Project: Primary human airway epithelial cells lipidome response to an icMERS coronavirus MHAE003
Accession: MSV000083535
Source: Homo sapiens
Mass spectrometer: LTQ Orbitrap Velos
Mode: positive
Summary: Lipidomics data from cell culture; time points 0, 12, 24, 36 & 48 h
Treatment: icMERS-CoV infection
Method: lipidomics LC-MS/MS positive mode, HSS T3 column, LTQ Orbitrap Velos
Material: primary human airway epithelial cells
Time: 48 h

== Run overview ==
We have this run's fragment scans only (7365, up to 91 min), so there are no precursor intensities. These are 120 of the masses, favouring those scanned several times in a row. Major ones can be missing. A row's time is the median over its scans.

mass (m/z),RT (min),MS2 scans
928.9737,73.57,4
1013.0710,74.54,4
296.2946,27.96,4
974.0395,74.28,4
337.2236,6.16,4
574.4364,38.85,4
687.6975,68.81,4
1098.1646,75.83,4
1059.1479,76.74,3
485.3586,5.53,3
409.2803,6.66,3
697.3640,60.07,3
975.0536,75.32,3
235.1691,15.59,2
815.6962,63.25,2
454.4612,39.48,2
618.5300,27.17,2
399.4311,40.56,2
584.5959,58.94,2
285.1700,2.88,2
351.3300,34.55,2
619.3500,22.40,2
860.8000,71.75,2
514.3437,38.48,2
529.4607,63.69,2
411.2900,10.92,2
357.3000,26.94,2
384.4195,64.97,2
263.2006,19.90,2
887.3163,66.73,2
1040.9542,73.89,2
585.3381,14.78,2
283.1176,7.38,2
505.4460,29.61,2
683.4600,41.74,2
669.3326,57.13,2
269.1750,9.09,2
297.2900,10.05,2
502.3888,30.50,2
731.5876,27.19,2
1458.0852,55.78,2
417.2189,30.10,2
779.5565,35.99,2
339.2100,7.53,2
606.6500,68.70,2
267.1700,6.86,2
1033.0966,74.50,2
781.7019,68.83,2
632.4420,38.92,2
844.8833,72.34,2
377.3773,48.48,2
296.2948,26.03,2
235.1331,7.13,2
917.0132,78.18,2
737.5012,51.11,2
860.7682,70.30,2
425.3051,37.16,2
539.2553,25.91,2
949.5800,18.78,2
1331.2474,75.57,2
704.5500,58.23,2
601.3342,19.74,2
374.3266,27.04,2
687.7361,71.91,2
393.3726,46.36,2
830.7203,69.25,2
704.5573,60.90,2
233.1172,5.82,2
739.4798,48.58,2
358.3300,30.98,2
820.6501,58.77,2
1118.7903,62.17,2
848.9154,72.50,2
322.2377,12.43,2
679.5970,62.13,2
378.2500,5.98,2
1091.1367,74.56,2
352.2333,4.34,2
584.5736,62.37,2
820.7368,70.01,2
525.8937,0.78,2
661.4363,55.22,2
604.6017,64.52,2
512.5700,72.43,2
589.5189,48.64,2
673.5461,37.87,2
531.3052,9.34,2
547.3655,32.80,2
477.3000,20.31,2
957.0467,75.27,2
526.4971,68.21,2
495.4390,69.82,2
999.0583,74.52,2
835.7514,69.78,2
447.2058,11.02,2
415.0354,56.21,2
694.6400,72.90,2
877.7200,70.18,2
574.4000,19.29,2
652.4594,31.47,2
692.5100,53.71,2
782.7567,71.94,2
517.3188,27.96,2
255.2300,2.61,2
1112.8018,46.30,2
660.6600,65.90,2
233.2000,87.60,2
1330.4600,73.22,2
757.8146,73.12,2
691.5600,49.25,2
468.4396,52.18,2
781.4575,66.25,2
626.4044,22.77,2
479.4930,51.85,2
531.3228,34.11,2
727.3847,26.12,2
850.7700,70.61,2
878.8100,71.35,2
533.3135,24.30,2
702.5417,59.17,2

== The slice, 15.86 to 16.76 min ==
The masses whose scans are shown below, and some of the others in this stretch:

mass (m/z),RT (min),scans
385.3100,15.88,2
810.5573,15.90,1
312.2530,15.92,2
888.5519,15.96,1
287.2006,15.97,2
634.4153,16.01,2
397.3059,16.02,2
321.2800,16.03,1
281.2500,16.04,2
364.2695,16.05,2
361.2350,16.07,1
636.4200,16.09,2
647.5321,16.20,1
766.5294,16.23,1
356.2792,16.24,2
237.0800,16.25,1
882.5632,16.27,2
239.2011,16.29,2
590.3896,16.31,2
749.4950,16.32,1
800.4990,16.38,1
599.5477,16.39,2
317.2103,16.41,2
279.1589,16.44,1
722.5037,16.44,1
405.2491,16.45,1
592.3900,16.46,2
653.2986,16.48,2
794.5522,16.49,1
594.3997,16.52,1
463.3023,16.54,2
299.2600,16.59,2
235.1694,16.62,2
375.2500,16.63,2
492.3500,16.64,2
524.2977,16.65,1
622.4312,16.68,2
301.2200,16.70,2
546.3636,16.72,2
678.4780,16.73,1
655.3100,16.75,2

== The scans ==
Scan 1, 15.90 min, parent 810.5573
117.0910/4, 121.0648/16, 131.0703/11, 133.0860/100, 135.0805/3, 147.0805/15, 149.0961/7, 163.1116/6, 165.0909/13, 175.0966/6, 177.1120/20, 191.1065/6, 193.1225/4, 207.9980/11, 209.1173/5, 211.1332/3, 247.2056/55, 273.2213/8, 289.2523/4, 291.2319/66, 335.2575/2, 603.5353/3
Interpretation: Tentatively CCCCCCCCCc1ccc(OCCOCCOCCOCCOCCOCCOCCOCCOCCOCCOCCOCCOCCO)cc1 or a related isomer (C41H76O14, [M+NH4]+). Likely class: Phenol ethers.
Possible structures for C41H76O14 [M+NH4]+ (probability):
  0.38 CCCCCCCCCc1ccc(OCCOCCOCCOCCOCCOCCOCCOCCOCCOCCOCCOCCOCCO)cc1
  0.06 CCC(C)CCC(CC)c1ccc(OCCOCCOCCOCCOCCOCCOCCOCCOCCOCCOCCOCCOCCO)cc1
  0.05 CCCCCCC(C)(C)c1ccc(OCCOCCOCCOCCOCCOCCOCCOCCOCCOCCOCCOCCOCCO)cc1
  0.04 CCCCCC(C)(CC)c1ccc(OCCOCCOCCOCCOCCOCCOCCOCCOCCOCCOCCOCCOCCO)cc1
  0.47 not listed
Peak formulas, by exact mass:
  m/z 291.2319 C19H31O2+
  m/z 273.2213 C19H29O+
  m/z 247.2056 C17H27O+
  m/z 209.1173 C12H17O3+
  m/z 193.1225 C12H17O2+
  m/z 191.1065 C12H15O2+
  m/z 177.1120 C8H17O4+
  m/z 175.0966 C8H15O4+
  m/z 165.0909 C10H13O2+
  m/z 163.1116 C11H15O+
  m/z 149.0961 C10H13O+
  m/z 147.0805 C10H11O+
  m/z 133.0860 C6H13O3+
  m/z 131.0703 C6H11O3+
  m/z 121.0648 C8H9O+
  m/z 117.0910 C6H13O2+

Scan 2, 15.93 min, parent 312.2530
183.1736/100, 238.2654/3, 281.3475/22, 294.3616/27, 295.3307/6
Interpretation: Tentative composition C18H34NO3+.
Peak formulas, by exact mass:
  m/z 183.1736 C12H23O+ (C6H11NO2 lost)

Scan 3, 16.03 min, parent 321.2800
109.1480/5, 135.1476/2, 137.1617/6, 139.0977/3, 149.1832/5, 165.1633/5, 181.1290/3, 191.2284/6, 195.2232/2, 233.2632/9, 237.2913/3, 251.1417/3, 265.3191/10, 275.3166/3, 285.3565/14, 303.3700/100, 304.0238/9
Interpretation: Tentative composition C21H37O2+. This scan alone may not settle the call. Some main peaks are unassigned, so the spectrum may be mixed.

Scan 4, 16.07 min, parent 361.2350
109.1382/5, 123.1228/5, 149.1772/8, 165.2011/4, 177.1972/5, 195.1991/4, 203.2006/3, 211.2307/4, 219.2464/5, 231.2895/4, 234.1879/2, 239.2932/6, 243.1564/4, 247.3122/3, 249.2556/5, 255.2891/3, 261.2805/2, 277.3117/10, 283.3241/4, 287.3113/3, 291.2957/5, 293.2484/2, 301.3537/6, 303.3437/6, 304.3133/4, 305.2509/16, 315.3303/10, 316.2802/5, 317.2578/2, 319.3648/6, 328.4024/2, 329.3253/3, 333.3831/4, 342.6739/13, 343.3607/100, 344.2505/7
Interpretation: Tentative composition C20H34NaO4+. Another ion of the same compound would help confirm this.

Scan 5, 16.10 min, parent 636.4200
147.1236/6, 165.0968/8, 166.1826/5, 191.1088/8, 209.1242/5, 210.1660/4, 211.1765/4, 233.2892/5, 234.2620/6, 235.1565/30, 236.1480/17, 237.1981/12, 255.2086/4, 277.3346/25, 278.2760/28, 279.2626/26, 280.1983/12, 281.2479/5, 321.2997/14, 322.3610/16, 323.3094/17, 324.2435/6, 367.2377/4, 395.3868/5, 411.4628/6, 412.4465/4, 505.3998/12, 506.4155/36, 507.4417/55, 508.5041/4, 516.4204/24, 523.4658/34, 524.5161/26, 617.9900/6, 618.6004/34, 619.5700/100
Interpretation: Tentative composition C32H60NO11+. The selected precursor is its M+2 isotope peak.

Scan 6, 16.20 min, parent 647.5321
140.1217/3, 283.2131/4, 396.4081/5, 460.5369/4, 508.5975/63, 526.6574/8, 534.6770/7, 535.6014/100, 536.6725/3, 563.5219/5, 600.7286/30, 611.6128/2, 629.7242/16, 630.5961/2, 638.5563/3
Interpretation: Likely inorganic or metal-containing ion.

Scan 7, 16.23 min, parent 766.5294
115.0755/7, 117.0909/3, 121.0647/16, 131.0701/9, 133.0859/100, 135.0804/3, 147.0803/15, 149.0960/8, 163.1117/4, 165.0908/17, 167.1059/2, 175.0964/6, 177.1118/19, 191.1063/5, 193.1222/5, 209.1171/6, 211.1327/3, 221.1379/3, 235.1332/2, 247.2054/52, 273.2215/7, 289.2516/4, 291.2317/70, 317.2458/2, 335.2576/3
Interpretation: Tentatively CCCCCCCCCc1ccc(OCCOCCOCCOCCOCCOCCOCCOCCOCCOCCOCCOCCO)cc1 or a related isomer (C39H72O13, [M+NH4]+).
Possible structures for C39H72O13 [M+NH4]+ (probability):
  0.36 CCCCCCCCCc1ccc(OCCOCCOCCOCCOCCOCCOCCOCCOCCOCCOCCOCCO)cc1
  0.04 CCC(C)CCC(CC)c1ccc(OCCOCCOCCOCCOCCOCCOCCOCCOCCOCCOCCOCCO)cc1
  0.03 CCCCCCC(C)(C)c1ccc(OCCOCCOCCOCCOCCOCCOCCOCCOCCOCCOCCOCCO)cc1
  0.57 not listed
Peak formulas, by exact mass:
  m/z 291.2317 C19H31O2+
  m/z 273.2215 C19H29O+
  m/z 247.2054 C17H27O+
  m/z 209.1171 C12H17O3+
  m/z 193.1222 C12H17O2+
  m/z 191.1063 C12H15O2+
  m/z 177.1118 C8H17O4+
  m/z 175.0964 C8H15O4+
  m/z 165.0908 C10H13O2+
  m/z 149.0960 C10H13O+
  m/z 147.0803 C10H11O+
  m/z 133.0859 C6H13O3+
  m/z 131.0701 C6H11O3+
  m/z 121.0647 C8H9O+
  m/z 115.0755 C6H11O2+

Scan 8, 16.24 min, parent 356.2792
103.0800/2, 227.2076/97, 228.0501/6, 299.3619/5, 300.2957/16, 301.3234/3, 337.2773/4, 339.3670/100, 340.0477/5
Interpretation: Tentative composition C20H38NO4+. This scan alone may not settle the call. Some main peaks are unassigned, so the spectrum may be mixed.

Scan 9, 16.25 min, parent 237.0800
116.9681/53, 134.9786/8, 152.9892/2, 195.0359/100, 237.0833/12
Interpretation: Likely inorganic or metal-containing ion.

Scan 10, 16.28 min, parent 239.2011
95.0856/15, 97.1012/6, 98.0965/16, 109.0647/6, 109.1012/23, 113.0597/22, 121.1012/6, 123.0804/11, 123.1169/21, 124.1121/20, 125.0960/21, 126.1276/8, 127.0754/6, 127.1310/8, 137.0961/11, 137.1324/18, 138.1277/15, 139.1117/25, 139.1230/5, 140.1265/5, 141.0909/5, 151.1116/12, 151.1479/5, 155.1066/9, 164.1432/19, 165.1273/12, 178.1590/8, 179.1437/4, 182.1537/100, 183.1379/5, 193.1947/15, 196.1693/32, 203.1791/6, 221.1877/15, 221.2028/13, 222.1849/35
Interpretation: Likely formula C15H26O2 ([M+H]+, ion C15H27O2+).

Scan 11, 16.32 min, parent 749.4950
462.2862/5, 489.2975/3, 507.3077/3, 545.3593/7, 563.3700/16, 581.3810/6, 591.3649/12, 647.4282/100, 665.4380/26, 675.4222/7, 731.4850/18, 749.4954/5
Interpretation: Formula candidates: C46H69O8+, score 0.70; C41H69N2O10+, score 0.25. The first would be C46H68O8 as [M+H]+. If C46H69O8+: fragment formulas: 731.4850 C46H67O7+, 675.4222 C42H59O7+, 665.4380 C41H61O7+, 647.4282 C41H59O6+, 591.3649 C37H51O6+, 581.3810 C36H53O6+, 563.3700 C36H51O5+, 545.3593 C36H49O4+. Mass differences fit H2O to 731.4850.

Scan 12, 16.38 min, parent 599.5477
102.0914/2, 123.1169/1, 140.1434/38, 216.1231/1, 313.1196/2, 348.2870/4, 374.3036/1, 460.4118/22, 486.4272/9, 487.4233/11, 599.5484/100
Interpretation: Likely formula C35H66N8 ([M+H]+, ion C35H67N8+). Likely class: Organonitrogen compounds.
Possible structures for C35H66N8 [M+H]+ (probability):
  0.25 CC(C)(C)CC(C)(C)Nc1nc2nc(n1)N(C1CC(C)(C)NC(C)(C)C1)CCCCCCN2C1CC(C)(C)NC(C)(C)C1
  0.06 Cc1nc(NC2CCCCC2)nc(N(CCCCCCN(C)C2CC(C)(C)NC(C)(C)C2)C2CC(C)(C)NC(C)(C)C2)n1
  0.69 not listed
Peak formulas, by exact mass:
  m/z 599.5484 precursor
  m/z 487.4233 C27H51N8+ (C8H16 lost)
  m/z 486.4272 C28H52N7+ (C7H15N lost)
  m/z 460.4118 C26H50N7+ (C9H17N lost)
  m/z 348.2870 C18H34N7+
  m/z 140.1434 C9H18N+

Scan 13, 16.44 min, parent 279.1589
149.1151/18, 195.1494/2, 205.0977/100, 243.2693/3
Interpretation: Ion formula C16H23O4+; adduct and structure open. This scan alone may not settle the call. Some main peaks are unassigned, so the spectrum may be mixed.

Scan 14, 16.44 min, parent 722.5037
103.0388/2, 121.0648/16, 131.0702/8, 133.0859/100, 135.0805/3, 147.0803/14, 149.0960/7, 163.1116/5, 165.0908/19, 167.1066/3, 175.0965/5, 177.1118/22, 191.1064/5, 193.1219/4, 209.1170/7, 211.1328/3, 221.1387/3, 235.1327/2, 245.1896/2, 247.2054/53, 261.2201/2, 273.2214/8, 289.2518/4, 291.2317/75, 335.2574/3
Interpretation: Tentatively CCCCCCCCCc1ccc(OCCOCCOCCOCCOCCOCCOCCOCCOCCOCCOCCO)cc1 or a related isomer (C37H68O12, [M+NH4]+). Likely class: Phenol ethers.
Possible structures for C37H68O12 [M+NH4]+ (probability):
  0.39 CCCCCCCCCc1ccc(OCCOCCOCCOCCOCCOCCOCCOCCOCCOCCOCCO)cc1
  0.05 CCCCCCC(C)(C)c1ccc(OCCOCCOCCOCCOCCOCCOCCOCCOCCOCCOCCO)cc1
  0.05 CCC(C)CCC(CC)c1ccc(OCCOCCOCCOCCOCCOCCOCCOCCOCCOCCOCCO)cc1
  0.04 CCCCCC(C)(CC)c1ccc(OCCOCCOCCOCCOCCOCCOCCOCCOCCOCCOCCO)cc1
  0.47 not listed
Peak formulas, by exact mass:
  m/z 291.2317 C19H31O2+
  m/z 273.2214 C19H29O+
  m/z 247.2054 C17H27O+
  m/z 209.1170 C12H17O3+
  m/z 191.1064 C12H15O2+
  m/z 177.1118 C8H17O4+
  m/z 175.0965 C8H15O4+
  m/z 165.0908 C10H13O2+
  m/z 163.1116 C11H15O+
  m/z 149.0960 C10H13O+
  m/z 147.0803 C10H11O+
  m/z 133.0859 C6H13O3+
  m/z 131.0702 C6H11O3+
  m/z 121.0648 C8H9O+

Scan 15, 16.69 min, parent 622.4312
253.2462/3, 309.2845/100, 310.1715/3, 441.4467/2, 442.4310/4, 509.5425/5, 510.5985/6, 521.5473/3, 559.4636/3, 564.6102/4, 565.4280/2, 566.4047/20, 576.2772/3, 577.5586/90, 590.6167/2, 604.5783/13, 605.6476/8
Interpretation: Ion formula C35H60NO8+; adduct and structure open. This scan alone may not settle the call. Some main peaks are unassigned, so the spectrum may be mixed.

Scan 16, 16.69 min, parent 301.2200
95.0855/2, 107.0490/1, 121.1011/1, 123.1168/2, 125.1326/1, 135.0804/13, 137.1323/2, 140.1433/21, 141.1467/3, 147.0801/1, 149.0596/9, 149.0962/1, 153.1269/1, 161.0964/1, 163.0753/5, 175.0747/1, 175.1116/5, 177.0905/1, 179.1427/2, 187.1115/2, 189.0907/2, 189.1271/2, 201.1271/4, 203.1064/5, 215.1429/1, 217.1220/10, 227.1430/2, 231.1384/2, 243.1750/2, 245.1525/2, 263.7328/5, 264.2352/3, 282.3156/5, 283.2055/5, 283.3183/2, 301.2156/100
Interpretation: Fragments with one fitting formula: 137.1323 C10H17+, 125.1326 C9H17+, 123.1168 C9H15+, 95.0855 C7H11+.

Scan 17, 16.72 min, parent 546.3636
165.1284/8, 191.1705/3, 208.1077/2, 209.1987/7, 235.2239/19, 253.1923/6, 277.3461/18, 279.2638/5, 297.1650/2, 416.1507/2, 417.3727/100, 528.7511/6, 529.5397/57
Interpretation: Ion formula C28H52NO9+; adduct and structure open. This scan alone may not settle the call. Some main peaks are unassigned, so the spectrum may be mixed.

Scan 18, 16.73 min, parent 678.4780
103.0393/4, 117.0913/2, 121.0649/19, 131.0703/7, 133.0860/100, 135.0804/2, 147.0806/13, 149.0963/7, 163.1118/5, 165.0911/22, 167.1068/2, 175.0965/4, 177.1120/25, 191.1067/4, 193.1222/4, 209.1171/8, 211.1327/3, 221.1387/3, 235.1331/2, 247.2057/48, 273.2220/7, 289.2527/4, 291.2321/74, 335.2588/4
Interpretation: Tentatively CCCCCCCCCc1ccc(OCCOCCOCCOCCOCCOCCOCCOCCOCCOCCO)cc1 or a related isomer (C35H64O11, [M+NH4]+). Likely class: Phenol ethers.
Possible structures for C35H64O11 [M+NH4]+ (probability):
  0.34 CCCCCCCCCc1ccc(OCCOCCOCCOCCOCCOCCOCCOCCOCCOCCO)cc1
  0.06 CC(C)CC(C)CC(C)c1ccc(OCCOCCOCCOCCOCCOCCOCCOCCOCCOCCO)cc1
  0.06 CCC(C)CCC(CC)c1ccc(OCCOCCOCCOCCOCCOCCOCCOCCOCCOCCO)cc1
  0.04 CCCCCCC(C)(C)c1ccc(OCCOCCOCCOCCOCCOCCOCCOCCOCCOCCO)cc1
  0.03 CC(C)CCCCCCc1ccc(OCCOCCOCCOCCOCCOCCOCCOCCOCCOCCO)cc1
  0.47 not listed
Peak formulas, by exact mass:
  m/z 335.2588 C21H35O3+
  m/z 291.2321 C19H31O2+
  m/z 273.2220 C19H29O+
  m/z 247.2057 C17H27O+
  m/z 209.1171 C12H17O3+
  m/z 193.1222 C12H17O2+
  m/z 191.1067 C12H15O2+
  m/z 177.1120 C8H17O4+
  m/z 175.0965 C8H15O4+
  m/z 165.0911 C10H13O2+
  m/z 163.1118 C11H15O+
  m/z 149.0963 C10H13O+
  m/z 147.0806 C10H11O+
  m/z 133.0860 C6H13O3+
  m/z 131.0703 C6H11O3+
  m/z 121.0649 C8H9O+
  m/z 103.0393 C4H7O3+

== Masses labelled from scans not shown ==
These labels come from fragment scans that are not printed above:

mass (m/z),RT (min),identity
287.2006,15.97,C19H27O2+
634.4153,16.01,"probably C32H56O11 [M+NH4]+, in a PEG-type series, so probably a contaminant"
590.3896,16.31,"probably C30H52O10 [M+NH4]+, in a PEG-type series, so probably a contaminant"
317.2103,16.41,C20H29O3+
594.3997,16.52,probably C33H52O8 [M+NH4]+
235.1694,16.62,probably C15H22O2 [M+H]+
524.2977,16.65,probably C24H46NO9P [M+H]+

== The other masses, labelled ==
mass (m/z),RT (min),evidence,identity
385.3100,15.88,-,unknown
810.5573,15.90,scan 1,"tentatively CCCCCCCCCc1ccc(OCCOCCOCCOCCOCCOCCOCCOCCOCCOCCOCCOCCOCCO)cc1 or an isomer, C41H76O14 [M+NH4]+, usually a lab contaminant"
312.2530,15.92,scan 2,tentatively C18H34NO3+
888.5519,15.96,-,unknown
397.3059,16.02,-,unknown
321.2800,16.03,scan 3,tentatively C21H37O2+ (the spectrum may be mixed)
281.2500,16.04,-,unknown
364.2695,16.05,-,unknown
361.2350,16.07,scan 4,tentatively C20H34NaO4+
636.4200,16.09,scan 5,perhaps an isotope peak of C32H60NO11+
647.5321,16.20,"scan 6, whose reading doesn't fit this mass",unknown
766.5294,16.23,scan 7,"tentatively CCCCCCCCCc1ccc(OCCOCCOCCOCCOCCOCCOCCOCCOCCOCCOCCOCCO)cc1 or an isomer, C39H72O13 [M+NH4]+, usually a lab contaminant"
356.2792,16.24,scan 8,tentatively C20H38NO4+ (the spectrum may be mixed)
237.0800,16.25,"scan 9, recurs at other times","probably an inorganic or metal-containing ion (perhaps background, or a peak's tail)"
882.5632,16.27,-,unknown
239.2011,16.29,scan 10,probably C15H26O2 [M+H]+
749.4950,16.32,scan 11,unknown
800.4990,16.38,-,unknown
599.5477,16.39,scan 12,probably C35H66N8 [M+H]+
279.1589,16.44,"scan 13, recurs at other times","probably C16H23O4+ (the spectrum may be mixed) (perhaps background, or a peak's tail)"
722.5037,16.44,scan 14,"tentatively CCCCCCCCCc1ccc(OCCOCCOCCOCCOCCOCCOCCOCCOCCOCCOCCO)cc1 or an isomer, C37H68O12 [M+NH4]+, usually a lab contaminant"
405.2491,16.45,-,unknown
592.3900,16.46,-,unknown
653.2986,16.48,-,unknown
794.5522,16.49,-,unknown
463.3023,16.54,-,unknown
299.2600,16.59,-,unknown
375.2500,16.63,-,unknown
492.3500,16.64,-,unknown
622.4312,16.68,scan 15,probably C35H60NO8+ (the spectrum may be mixed)
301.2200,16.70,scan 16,unknown
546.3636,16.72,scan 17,"probably C28H52NO9+ (the spectrum may be mixed), in a PEG-type series, so probably a contaminant"
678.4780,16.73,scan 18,"tentatively CCCCCCCCCc1ccc(OCCOCCOCCOCCOCCOCCOCCOCCOCCOCCO)cc1 or an isomer, C35H64O11 [M+NH4]+, usually a lab contaminant"
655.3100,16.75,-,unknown